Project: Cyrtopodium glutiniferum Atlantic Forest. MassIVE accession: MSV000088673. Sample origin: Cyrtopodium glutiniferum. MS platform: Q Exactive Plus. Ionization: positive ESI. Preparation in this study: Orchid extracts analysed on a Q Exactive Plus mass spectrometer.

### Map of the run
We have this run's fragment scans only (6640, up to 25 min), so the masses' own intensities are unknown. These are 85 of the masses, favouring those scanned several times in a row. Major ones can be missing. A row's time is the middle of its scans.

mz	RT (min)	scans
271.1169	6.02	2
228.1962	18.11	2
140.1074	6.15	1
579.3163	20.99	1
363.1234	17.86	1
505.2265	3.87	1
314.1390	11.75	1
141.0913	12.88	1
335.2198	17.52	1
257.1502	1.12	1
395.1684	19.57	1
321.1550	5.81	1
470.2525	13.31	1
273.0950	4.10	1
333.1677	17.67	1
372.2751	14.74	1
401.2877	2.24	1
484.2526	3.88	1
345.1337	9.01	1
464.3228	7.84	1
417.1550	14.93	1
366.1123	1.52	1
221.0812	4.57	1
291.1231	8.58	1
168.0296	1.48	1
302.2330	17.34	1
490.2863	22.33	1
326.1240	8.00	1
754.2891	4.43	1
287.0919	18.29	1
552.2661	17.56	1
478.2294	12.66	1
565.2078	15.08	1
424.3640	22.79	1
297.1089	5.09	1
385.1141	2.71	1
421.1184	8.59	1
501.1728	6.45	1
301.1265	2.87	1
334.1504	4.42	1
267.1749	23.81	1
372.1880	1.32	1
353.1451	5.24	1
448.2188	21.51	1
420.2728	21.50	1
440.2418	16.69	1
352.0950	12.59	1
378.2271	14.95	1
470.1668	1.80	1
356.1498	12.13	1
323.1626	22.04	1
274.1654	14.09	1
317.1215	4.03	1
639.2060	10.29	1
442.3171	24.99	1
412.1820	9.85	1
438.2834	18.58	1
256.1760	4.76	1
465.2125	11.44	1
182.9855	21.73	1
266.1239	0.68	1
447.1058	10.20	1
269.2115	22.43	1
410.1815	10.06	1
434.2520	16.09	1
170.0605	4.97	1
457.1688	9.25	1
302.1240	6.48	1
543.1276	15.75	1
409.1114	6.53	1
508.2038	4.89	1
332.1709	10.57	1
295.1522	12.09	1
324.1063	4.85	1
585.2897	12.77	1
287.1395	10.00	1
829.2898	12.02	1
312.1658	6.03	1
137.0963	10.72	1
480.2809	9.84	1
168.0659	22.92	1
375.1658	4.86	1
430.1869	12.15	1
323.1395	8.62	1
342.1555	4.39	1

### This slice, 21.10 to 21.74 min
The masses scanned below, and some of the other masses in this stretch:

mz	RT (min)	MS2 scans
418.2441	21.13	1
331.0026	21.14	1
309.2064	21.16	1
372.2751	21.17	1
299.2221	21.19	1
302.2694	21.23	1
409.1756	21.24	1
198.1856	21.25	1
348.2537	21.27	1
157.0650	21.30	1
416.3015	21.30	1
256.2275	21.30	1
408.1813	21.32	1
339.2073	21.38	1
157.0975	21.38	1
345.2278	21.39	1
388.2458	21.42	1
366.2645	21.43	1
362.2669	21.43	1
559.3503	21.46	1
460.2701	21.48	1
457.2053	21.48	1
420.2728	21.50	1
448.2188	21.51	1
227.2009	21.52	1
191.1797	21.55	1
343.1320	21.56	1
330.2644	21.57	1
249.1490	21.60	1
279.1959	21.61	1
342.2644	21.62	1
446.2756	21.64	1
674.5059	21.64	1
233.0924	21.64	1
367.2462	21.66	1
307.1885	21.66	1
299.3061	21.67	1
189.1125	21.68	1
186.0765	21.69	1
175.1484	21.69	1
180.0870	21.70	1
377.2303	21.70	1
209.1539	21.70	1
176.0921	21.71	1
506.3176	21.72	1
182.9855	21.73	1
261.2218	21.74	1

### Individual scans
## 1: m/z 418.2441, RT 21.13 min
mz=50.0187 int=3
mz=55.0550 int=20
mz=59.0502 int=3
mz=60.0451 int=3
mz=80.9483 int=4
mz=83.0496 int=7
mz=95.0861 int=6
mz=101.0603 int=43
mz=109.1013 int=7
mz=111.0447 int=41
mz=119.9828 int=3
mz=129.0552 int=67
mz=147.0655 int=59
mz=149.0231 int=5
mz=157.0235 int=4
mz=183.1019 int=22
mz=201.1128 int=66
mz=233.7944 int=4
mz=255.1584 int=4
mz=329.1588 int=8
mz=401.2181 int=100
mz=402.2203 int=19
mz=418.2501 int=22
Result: Ion formula C20H36NO8+; adduct and structure open. (p = 1.00).
Peak formulas, by exact mass:
55.0550: C4H7+
83.0496: C5H7O+
95.0861: C7H11+
101.0603: C5H9O2+
109.1013: C8H13+
111.0447: C6H7O2+
129.0552: C6H9O3+
147.0655: C6H11O4+
149.0231: C8H5O3+
183.1019: C10H15O3+
201.1128: C10H17O4+
401.2181: C20H33O8+ loss of NH3
418.2501: precursor

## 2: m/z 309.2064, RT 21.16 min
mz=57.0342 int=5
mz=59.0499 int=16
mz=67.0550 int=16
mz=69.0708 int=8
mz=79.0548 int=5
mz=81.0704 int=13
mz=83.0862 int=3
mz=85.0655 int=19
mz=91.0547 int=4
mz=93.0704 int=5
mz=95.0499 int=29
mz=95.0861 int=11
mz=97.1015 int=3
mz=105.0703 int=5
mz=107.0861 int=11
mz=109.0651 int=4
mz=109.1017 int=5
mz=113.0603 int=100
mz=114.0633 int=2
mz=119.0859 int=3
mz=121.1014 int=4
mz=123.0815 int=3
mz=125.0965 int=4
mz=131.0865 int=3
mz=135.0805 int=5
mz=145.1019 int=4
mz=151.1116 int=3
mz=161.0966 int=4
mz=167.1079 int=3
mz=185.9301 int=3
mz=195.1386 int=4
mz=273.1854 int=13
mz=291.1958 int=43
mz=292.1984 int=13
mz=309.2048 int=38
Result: Ion formula C18H29O4+; adduct and structure open. May be an in-source fragment. (p = 0.97).
Peak formulas, by exact mass:
57.0342: C3H5O+
59.0499: C3H7O+
67.0550: C5H7+
69.0708: C5H9+
79.0548: C6H7+
81.0704: C6H9+
85.0655: C5H9O+
91.0547: C7H7+
93.0704: C7H9+
95.0499: C6H7O+
95.0861: C7H11+
105.0703: C8H9+
107.0861: C8H11+
109.1017: C8H13+
113.0603: C6H9O2+
125.0965: C8H13O+
135.0805: C9H11O+
145.1019: C11H13+
273.1854: C18H25O2+ loss of 2 H2O
309.2048: precursor

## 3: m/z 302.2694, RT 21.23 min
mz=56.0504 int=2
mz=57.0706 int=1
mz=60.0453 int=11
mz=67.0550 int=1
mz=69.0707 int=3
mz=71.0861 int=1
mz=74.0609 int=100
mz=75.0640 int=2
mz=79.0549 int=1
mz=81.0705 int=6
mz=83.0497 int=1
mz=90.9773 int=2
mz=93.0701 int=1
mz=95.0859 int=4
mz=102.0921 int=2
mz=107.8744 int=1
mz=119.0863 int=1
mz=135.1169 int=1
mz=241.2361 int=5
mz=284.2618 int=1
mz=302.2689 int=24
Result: Ion formula C17H36NO3+; adduct and structure open. (p = 1.00).
Peak formulas, by exact mass:
60.0453: C2H6NO+
74.0609: C3H8NO+
81.0705: C6H9+
95.0859: C7H11+
302.2689: precursor

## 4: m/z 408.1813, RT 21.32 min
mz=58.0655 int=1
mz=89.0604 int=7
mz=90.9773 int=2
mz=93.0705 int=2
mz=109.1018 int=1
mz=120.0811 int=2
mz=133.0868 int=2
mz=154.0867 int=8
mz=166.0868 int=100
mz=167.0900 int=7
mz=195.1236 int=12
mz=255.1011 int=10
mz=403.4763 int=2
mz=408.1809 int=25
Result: Low-mass fragments fit 154.0867 C8H12NO2+, 89.0604 C4H9O2+. No formula scored well. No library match.

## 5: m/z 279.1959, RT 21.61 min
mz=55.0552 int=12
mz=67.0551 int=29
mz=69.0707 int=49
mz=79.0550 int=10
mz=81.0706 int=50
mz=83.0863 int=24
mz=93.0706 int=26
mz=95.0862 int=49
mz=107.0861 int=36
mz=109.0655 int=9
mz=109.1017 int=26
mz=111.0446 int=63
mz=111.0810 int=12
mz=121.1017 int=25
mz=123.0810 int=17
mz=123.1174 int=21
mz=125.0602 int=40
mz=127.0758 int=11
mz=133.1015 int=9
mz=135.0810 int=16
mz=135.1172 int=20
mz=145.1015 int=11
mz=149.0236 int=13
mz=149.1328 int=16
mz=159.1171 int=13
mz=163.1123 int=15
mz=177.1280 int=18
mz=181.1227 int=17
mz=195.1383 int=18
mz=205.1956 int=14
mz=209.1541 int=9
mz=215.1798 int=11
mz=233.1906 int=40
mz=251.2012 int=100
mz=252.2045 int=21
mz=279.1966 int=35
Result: Ion formula C17H27O3+; adduct and structure open. (p = 0.96).
Peak formulas, by exact mass:
55.0552: C4H7+
67.0551: C5H7+
69.0707: C5H9+
79.0550: C6H7+
81.0706: C6H9+
83.0863: C6H11+
93.0706: C7H9+
95.0862: C7H11+
107.0861: C8H11+
109.0655: C7H9O+
109.1017: C8H13+
111.0446: C6H7O2+
111.0810: C7H11O+
121.1017: C9H13+
123.0810: C8H11O+
123.1174: C9H15+
125.0602: C7H9O2+
127.0758: C7H11O2+
133.1015: C10H13+
135.0810: C9H11O+
135.1172: C10H15+
145.1015: C11H13+
149.1328: C11H17+
159.1171: C12H15+
163.1123: C11H15O+
177.1280: C12H17O+
181.1227: C11H17O2+ loss of C6H10O
195.1383: C12H19O2+ loss of C5H8O
205.1956: C15H25+ loss of C2H2O3
209.1541: C13H21O2+ loss of C4H6O
215.1798: C16H23+ loss of CH2O2 + H2O
233.1906: C16H25O+ loss of CH2O2
251.2012: C16H27O2+ loss of CO
279.1966: precursor

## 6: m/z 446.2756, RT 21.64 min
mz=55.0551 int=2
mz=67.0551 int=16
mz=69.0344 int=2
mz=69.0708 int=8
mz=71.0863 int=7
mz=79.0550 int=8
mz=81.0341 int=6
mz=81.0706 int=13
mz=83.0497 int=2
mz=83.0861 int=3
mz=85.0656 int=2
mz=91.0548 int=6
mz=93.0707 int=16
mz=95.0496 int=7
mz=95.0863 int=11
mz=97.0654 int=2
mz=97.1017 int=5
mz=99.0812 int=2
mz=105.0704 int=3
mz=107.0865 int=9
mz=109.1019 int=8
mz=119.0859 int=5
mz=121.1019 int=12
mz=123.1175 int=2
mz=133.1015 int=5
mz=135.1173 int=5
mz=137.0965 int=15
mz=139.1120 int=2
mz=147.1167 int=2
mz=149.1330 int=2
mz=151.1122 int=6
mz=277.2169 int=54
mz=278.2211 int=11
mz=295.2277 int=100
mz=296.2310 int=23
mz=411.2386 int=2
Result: C22H40NO8+; most likely C22H36O8 as [M+NH4]+. No structure assigned. (p = 0.82).
Peak formulas, by exact mass:
67.0551: C5H7+
69.0708: C5H9+
71.0863: C5H11+
79.0550: C6H7+
81.0341: C5H5O+
81.0706: C6H9+
91.0548: C7H7+
93.0707: C7H9+
95.0496: C6H7O+
95.0863: C7H11+
97.1017: C7H13+
107.0865: C8H11+
109.1019: C8H13+
119.0859: C9H11+
121.1019: C9H13+
133.1015: C10H13+
135.1173: C10H15+
137.0965: C9H13O+
151.1122: C10H15O+
277.2169: C18H29O2+
295.2277: C18H31O3+

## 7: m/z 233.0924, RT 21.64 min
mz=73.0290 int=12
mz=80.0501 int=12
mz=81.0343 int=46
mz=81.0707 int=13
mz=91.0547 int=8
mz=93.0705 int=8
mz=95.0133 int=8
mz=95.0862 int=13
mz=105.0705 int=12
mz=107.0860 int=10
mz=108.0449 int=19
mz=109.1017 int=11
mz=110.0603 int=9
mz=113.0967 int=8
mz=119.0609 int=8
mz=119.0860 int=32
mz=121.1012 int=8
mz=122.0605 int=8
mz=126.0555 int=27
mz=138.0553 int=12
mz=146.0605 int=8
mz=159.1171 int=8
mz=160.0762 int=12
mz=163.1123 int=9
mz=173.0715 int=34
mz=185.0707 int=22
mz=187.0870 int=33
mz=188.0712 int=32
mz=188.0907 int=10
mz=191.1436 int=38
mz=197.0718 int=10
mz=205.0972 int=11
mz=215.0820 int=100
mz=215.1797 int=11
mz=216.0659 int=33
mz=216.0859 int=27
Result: Precursor loses NH3 to 216.0659, H2O to 215.0820, CH2O2 to 187.0870, C2H4O2 to 173.0715. Low-mass fragments fit 173.0715 C10H9N2O+, 160.0762 C10H10NO+, 146.0605 C9H8NO+, 138.0553 C7H8NO2+, 126.0555 C6H8NO2+, 122.0605 C7H8NO+, 119.0860 C9H11+, 119.0609 C7H7N2+, 113.0967 C7H13O+, 110.0603 C6H8NO+, 109.1017 C8H13+, 108.0449 C6H6NO+, 107.0860 C8H11+, 105.0705 C8H9+, 95.0862 C7H11+, 95.0133 C5H3O2+, 93.0705 C7H9+, 91.0547 C7H7+, 81.0707 C6H9+, 81.0343 C5H5O+, 80.0501 C5H6N+, 73.0290 C3H5O2+. No formula scored well. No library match.

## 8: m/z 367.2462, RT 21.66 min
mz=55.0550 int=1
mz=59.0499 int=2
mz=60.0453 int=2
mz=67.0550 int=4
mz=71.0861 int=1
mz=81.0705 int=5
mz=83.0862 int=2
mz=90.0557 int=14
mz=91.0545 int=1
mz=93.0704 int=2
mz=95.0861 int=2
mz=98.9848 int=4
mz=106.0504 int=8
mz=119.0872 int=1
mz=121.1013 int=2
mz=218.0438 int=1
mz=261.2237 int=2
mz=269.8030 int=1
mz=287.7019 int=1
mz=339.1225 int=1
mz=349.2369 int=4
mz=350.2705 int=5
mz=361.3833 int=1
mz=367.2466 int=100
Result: Precursor loses H2O to 349.2369. Low-mass fragments fit 121.1013 C9H13+, 106.0504 C3H8NO3+, 95.0861 C7H11+, 93.0704 C7H9+, 91.0545 C7H7+, 90.0557 C3H8NO2+, 83.0862 C6H11+, 81.0705 C6H9+, 71.0861 C5H11+, 67.0550 C5H7+, 59.0499 C3H7O+. No formula scored well. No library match.

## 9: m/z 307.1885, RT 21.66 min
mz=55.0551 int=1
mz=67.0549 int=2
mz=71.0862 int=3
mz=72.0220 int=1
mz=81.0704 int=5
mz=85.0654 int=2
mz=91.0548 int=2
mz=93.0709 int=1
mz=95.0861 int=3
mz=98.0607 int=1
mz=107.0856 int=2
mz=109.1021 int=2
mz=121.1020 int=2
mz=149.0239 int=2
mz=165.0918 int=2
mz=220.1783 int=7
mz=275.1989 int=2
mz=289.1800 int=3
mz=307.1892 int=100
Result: Ion formula C16H28NaO4+; adduct and structure open. Another ion of the same compound would help confirm this. (p = 0.93).
Peak formulas, by exact mass:
55.0551: C4H7+
67.0549: C5H7+
71.0862: C5H11+
81.0704: C6H9+
85.0654: C5H9O+
91.0548: C7H7+
93.0709: C7H9+
95.0861: C7H11+
107.0856: C8H11+
109.1021: C8H13+
121.1020: C9H13+
165.0918: C10H13O2+
307.1892: precursor

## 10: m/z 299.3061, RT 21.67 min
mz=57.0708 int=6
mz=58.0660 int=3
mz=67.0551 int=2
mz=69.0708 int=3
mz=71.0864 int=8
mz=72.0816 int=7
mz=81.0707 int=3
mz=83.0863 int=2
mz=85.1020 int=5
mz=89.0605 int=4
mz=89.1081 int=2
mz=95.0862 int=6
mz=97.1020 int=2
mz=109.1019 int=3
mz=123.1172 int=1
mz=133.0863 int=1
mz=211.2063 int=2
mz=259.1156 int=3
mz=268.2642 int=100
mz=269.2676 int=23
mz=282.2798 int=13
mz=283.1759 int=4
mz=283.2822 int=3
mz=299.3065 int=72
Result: Tentatively N-[3-(methylamino)propyl]tetradecanamide, CCCCCCCCCCCCCC(=O)NCCCNC or a related isomer (C18H38N2O, [M+H]+). (p = 0.64).
Peak formulas, by exact mass:
57.0708: C4H9+
71.0864: C5H11+
72.0816: C4H10N+
85.1020: C6H13+
95.0862: C7H11+
268.2642: C17H34NO+ loss of CH5N
282.2798: C18H36NO+ loss of NH3
299.3065: precursor

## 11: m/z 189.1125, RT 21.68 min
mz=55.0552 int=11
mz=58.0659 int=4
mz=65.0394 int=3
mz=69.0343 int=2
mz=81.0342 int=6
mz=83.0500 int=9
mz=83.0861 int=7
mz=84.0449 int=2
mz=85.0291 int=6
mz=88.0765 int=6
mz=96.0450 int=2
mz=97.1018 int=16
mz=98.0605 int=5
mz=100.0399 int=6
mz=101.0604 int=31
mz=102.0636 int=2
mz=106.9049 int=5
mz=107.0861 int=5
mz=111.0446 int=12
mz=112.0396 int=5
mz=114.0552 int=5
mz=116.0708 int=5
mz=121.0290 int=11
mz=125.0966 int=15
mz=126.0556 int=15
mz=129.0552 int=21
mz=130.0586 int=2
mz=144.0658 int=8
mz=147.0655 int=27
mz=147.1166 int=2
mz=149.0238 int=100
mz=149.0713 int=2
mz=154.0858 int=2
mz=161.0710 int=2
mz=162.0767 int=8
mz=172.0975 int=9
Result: C9H17O4+; most likely C9H16O4 as [M+H]+. No structure assigned. (p = 0.95).
Peak formulas, by exact mass:
55.0552: C4H7+
81.0342: C5H5O+
83.0500: C5H7O+
83.0861: C6H11+
85.0291: C4H5O2+
97.1018: C7H13+ loss of C2H4O4
101.0604: C5H9O2+ loss of C4H8O2
107.0861: C8H11+
111.0446: C6H7O2+
125.0966: C8H13O+ loss of CH2O2 + H2O
129.0552: C6H9O3+ loss of C3H8O
147.0655: C6H11O4+ loss of C3H6

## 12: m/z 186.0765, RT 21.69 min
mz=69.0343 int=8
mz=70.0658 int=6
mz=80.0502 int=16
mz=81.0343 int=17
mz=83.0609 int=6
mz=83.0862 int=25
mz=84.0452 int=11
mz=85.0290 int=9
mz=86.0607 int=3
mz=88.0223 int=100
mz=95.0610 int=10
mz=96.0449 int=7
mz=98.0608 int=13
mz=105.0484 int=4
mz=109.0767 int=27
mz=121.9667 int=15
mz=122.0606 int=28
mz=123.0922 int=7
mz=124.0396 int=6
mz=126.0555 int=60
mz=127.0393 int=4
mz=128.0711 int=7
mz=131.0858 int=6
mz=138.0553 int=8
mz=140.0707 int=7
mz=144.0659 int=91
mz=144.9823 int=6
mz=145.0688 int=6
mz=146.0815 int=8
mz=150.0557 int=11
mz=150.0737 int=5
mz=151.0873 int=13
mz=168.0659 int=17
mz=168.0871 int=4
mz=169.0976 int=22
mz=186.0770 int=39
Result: Ion formula C8H12NO4+; adduct and structure open. (p = 1.00).
Possible structures (probability):
N-Acetyl-D-Mannosamine, CC(=O)NC(C=O)C(O)C(O)C(O)CO as [M+H-2H2O]+: 0.22
2-Acetamidoglucal, CC(=O)NC1=COC(CO)C(O)C1O as [M+H-H2O]+: 0.06
CC(=O)NC1C2OCC(O2)C(O)C1O as [M+H-H2O]+: 0.04
not listed: 0.68
Peak formulas, by exact mass:
69.0343: C4H5O+
70.0658: C4H8N+
80.0502: C5H6N+
81.0343: C5H5O+
83.0862: C6H11+
84.0452: C4H6NO+
85.0290: C4H5O2+
96.0449: C5H6NO+ loss of C3H6O3
98.0608: C5H8NO+ loss of C3H4O3
122.0606: C7H8NO+ loss of CH2O2 + H2O
124.0396: C6H6NO2+ loss of C2H6O2
126.0555: C6H8NO2+ loss of C2H4O2
128.0711: C6H10NO2+ loss of C2H2O2
138.0553: C7H8NO2+ loss of CH4O2
140.0707: C7H10NO2+ loss of CH2O2
144.0659: C6H10NO3+ loss of C2H2O
150.0557: C8H8NO2+ loss of 2 H2O
168.0659: C8H10NO3+ loss of H2O
186.0770: precursor

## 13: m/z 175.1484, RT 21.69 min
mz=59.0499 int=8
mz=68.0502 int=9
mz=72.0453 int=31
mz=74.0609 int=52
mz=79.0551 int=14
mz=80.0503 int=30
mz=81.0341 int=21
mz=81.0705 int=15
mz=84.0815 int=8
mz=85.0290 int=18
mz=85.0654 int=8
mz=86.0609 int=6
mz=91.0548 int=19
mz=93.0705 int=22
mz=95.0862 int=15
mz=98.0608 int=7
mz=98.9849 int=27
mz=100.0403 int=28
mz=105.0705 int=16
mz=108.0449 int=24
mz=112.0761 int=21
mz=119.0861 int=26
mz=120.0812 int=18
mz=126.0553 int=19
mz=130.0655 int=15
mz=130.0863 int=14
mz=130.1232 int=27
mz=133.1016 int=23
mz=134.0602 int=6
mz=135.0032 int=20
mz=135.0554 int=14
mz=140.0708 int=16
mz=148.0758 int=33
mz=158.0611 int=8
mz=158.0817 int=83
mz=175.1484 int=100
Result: Precursor loses C3H6 to 133.1016, C4H8 to 119.0861. Low-mass fragments fit 133.1016 C10H13+, 119.0861 C9H11+, 105.0705 C8H9+, 95.0862 C7H11+, 93.0705 C7H9+, 91.0548 C7H7+, 81.0705 C6H9+, 79.0551 C6H7+. Possible markers: 91.0548 (benzyl or tropylium). No formula scored well. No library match.

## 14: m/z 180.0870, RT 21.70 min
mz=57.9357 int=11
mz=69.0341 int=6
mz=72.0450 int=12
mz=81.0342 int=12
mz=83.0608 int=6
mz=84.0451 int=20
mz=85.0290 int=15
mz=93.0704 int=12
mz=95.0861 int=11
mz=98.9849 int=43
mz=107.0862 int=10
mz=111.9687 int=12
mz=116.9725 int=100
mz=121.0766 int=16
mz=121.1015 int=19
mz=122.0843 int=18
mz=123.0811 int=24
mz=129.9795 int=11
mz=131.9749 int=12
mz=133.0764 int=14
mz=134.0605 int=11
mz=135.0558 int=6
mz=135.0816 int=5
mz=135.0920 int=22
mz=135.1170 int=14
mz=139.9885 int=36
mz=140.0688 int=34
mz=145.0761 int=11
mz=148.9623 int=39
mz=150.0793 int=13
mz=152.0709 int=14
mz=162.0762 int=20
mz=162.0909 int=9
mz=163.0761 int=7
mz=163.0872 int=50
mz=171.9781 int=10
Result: C6H14NO5+; most likely C6H13NO5 as [M+H]+. No structure assigned. Much of the strong signal is not assigned to this ion.

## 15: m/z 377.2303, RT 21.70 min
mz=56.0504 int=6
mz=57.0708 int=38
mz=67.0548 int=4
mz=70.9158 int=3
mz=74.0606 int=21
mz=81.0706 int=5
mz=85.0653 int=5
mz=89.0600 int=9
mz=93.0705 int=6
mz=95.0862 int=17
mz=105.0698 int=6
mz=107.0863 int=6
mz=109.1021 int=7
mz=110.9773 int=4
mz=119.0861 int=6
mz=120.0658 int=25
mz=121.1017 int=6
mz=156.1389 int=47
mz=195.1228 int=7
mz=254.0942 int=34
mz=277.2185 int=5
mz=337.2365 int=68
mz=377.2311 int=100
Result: Low-mass fragments fit 156.1389 C9H18NO+, 121.1017 C9H13+, 120.0658 C4H10NO3+, 119.0861 C9H11+, 109.1021 C8H13+, 107.0863 C8H11+, 95.0862 C7H11+, 93.0705 C7H9+, 89.0600 C4H9O2+, 85.0653 C5H9O+, 81.0706 C6H9+, 74.0606 C3H8NO+, 67.0548 C5H7+. No formula scored well. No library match.

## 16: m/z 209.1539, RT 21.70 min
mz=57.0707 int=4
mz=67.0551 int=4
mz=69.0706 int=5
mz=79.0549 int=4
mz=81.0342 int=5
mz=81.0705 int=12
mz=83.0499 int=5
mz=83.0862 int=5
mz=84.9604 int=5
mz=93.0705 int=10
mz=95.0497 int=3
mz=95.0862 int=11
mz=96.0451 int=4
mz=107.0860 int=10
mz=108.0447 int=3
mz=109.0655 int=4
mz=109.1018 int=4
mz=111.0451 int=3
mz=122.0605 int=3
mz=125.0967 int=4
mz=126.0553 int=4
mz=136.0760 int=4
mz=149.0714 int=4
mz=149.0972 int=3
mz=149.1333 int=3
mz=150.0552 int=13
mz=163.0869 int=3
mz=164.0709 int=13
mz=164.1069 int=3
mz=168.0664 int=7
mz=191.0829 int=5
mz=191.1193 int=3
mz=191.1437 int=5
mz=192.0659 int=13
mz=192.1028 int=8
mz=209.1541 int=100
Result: Precursor loses H2O to 191.1437, C2H4O2 to 149.1333. Low-mass fragments fit 149.1333 C11H17+, 149.0972 C10H13O+, 136.0760 C8H10NO+, 125.0967 C8H13O+, 111.0451 C6H7O2+, 109.1018 C8H13+, 109.0655 C7H9O+, 107.0860 C8H11+, 95.0862 C7H11+, 95.0497 C6H7O+, 93.0705 C7H9+, 83.0862 C6H11+, 83.0499 C5H7O+, 81.0705 C6H9+, 81.0342 C5H5O+, 79.0549 C6H7+, 69.0706 C5H9+. Possible markers: 136.0760 (tyrosine immonium). No formula scored well. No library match.

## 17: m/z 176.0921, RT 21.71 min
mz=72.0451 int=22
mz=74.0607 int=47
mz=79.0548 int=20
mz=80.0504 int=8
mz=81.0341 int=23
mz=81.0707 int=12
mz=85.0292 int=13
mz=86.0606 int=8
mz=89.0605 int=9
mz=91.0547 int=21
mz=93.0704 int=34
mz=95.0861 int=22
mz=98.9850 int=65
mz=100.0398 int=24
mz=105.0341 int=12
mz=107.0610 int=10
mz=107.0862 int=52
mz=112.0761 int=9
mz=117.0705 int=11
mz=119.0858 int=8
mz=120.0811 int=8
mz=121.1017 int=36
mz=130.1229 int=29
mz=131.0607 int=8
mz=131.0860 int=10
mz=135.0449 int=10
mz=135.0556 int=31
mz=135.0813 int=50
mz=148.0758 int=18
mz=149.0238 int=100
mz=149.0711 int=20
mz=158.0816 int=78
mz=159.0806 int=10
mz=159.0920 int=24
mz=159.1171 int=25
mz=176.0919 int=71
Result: C7H14NO4+; most likely C7H13NO4 as [M+H]+. No structure assigned.

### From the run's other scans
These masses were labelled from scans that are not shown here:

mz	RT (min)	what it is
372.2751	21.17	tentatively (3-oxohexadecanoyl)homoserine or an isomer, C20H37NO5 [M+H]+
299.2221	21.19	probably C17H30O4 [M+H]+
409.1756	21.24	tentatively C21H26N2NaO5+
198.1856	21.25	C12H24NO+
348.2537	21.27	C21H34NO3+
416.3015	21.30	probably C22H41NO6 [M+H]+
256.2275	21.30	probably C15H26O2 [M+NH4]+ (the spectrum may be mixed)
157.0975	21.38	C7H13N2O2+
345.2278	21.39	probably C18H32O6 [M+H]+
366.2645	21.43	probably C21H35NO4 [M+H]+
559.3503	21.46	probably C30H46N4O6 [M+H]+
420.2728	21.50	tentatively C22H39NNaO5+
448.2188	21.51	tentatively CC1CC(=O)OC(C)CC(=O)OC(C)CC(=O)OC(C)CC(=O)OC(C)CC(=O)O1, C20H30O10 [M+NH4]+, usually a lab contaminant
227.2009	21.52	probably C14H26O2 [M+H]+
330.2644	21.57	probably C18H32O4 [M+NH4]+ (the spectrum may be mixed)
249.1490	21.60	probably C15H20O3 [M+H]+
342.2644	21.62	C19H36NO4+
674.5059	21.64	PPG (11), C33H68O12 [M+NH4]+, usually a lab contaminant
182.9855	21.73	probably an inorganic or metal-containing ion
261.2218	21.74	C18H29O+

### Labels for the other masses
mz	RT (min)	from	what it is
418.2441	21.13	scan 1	C20H36NO8+
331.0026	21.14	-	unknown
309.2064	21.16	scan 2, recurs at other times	C18H29O4+ (perhaps background, or a peak's tail)
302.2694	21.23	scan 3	C17H36NO3+
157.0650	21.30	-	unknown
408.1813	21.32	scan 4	unknown
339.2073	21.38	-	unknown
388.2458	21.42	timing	probably [M+Na]+ of the molecule that gives 366.2645 (C21H35NO4)
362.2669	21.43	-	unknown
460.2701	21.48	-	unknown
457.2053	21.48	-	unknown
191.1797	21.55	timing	probably [M+H-2H2O]+ of the molecule that gives 227.2009 (C14H26O2)
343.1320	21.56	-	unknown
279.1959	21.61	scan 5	C17H27O3+
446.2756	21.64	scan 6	probably C22H36O8 [M+NH4]+
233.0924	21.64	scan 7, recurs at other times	unknown (perhaps background, or a peak's tail)
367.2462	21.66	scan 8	unknown
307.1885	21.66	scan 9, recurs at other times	probably C16H28NaO4+ (perhaps background, or a peak's tail)
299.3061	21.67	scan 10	tentatively N-[3-(methylamino)propyl]tetradecanamide or an isomer, C18H38N2O [M+H]+, usually a lab contaminant
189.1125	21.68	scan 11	probably C9H16O4 [M+H]+
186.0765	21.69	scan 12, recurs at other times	C8H12NO4+ (perhaps background, or a peak's tail)
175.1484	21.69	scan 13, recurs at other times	unknown (perhaps background, or a peak's tail)
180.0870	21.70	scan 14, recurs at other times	probably C6H13NO5 [M+H]+ (the spectrum may be mixed) (perhaps background, or a peak's tail)
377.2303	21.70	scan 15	unknown
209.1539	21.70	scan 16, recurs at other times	unknown (perhaps background, or a peak's tail)
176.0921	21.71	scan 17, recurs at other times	probably C7H13NO4 [M+H]+ (perhaps background, or a peak's tail)
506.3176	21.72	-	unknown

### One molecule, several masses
- At 21.43 min, 2 masses probably come from one molecule, C21H35NO4: 366.2645 [M+H]+ and 388.2458 [M+Na]+.
- At 21.52 min, 2 masses probably come from one molecule, C14H26O2: 227.2009 [M+H]+ and 191.1797 [M+H-2H2O]+.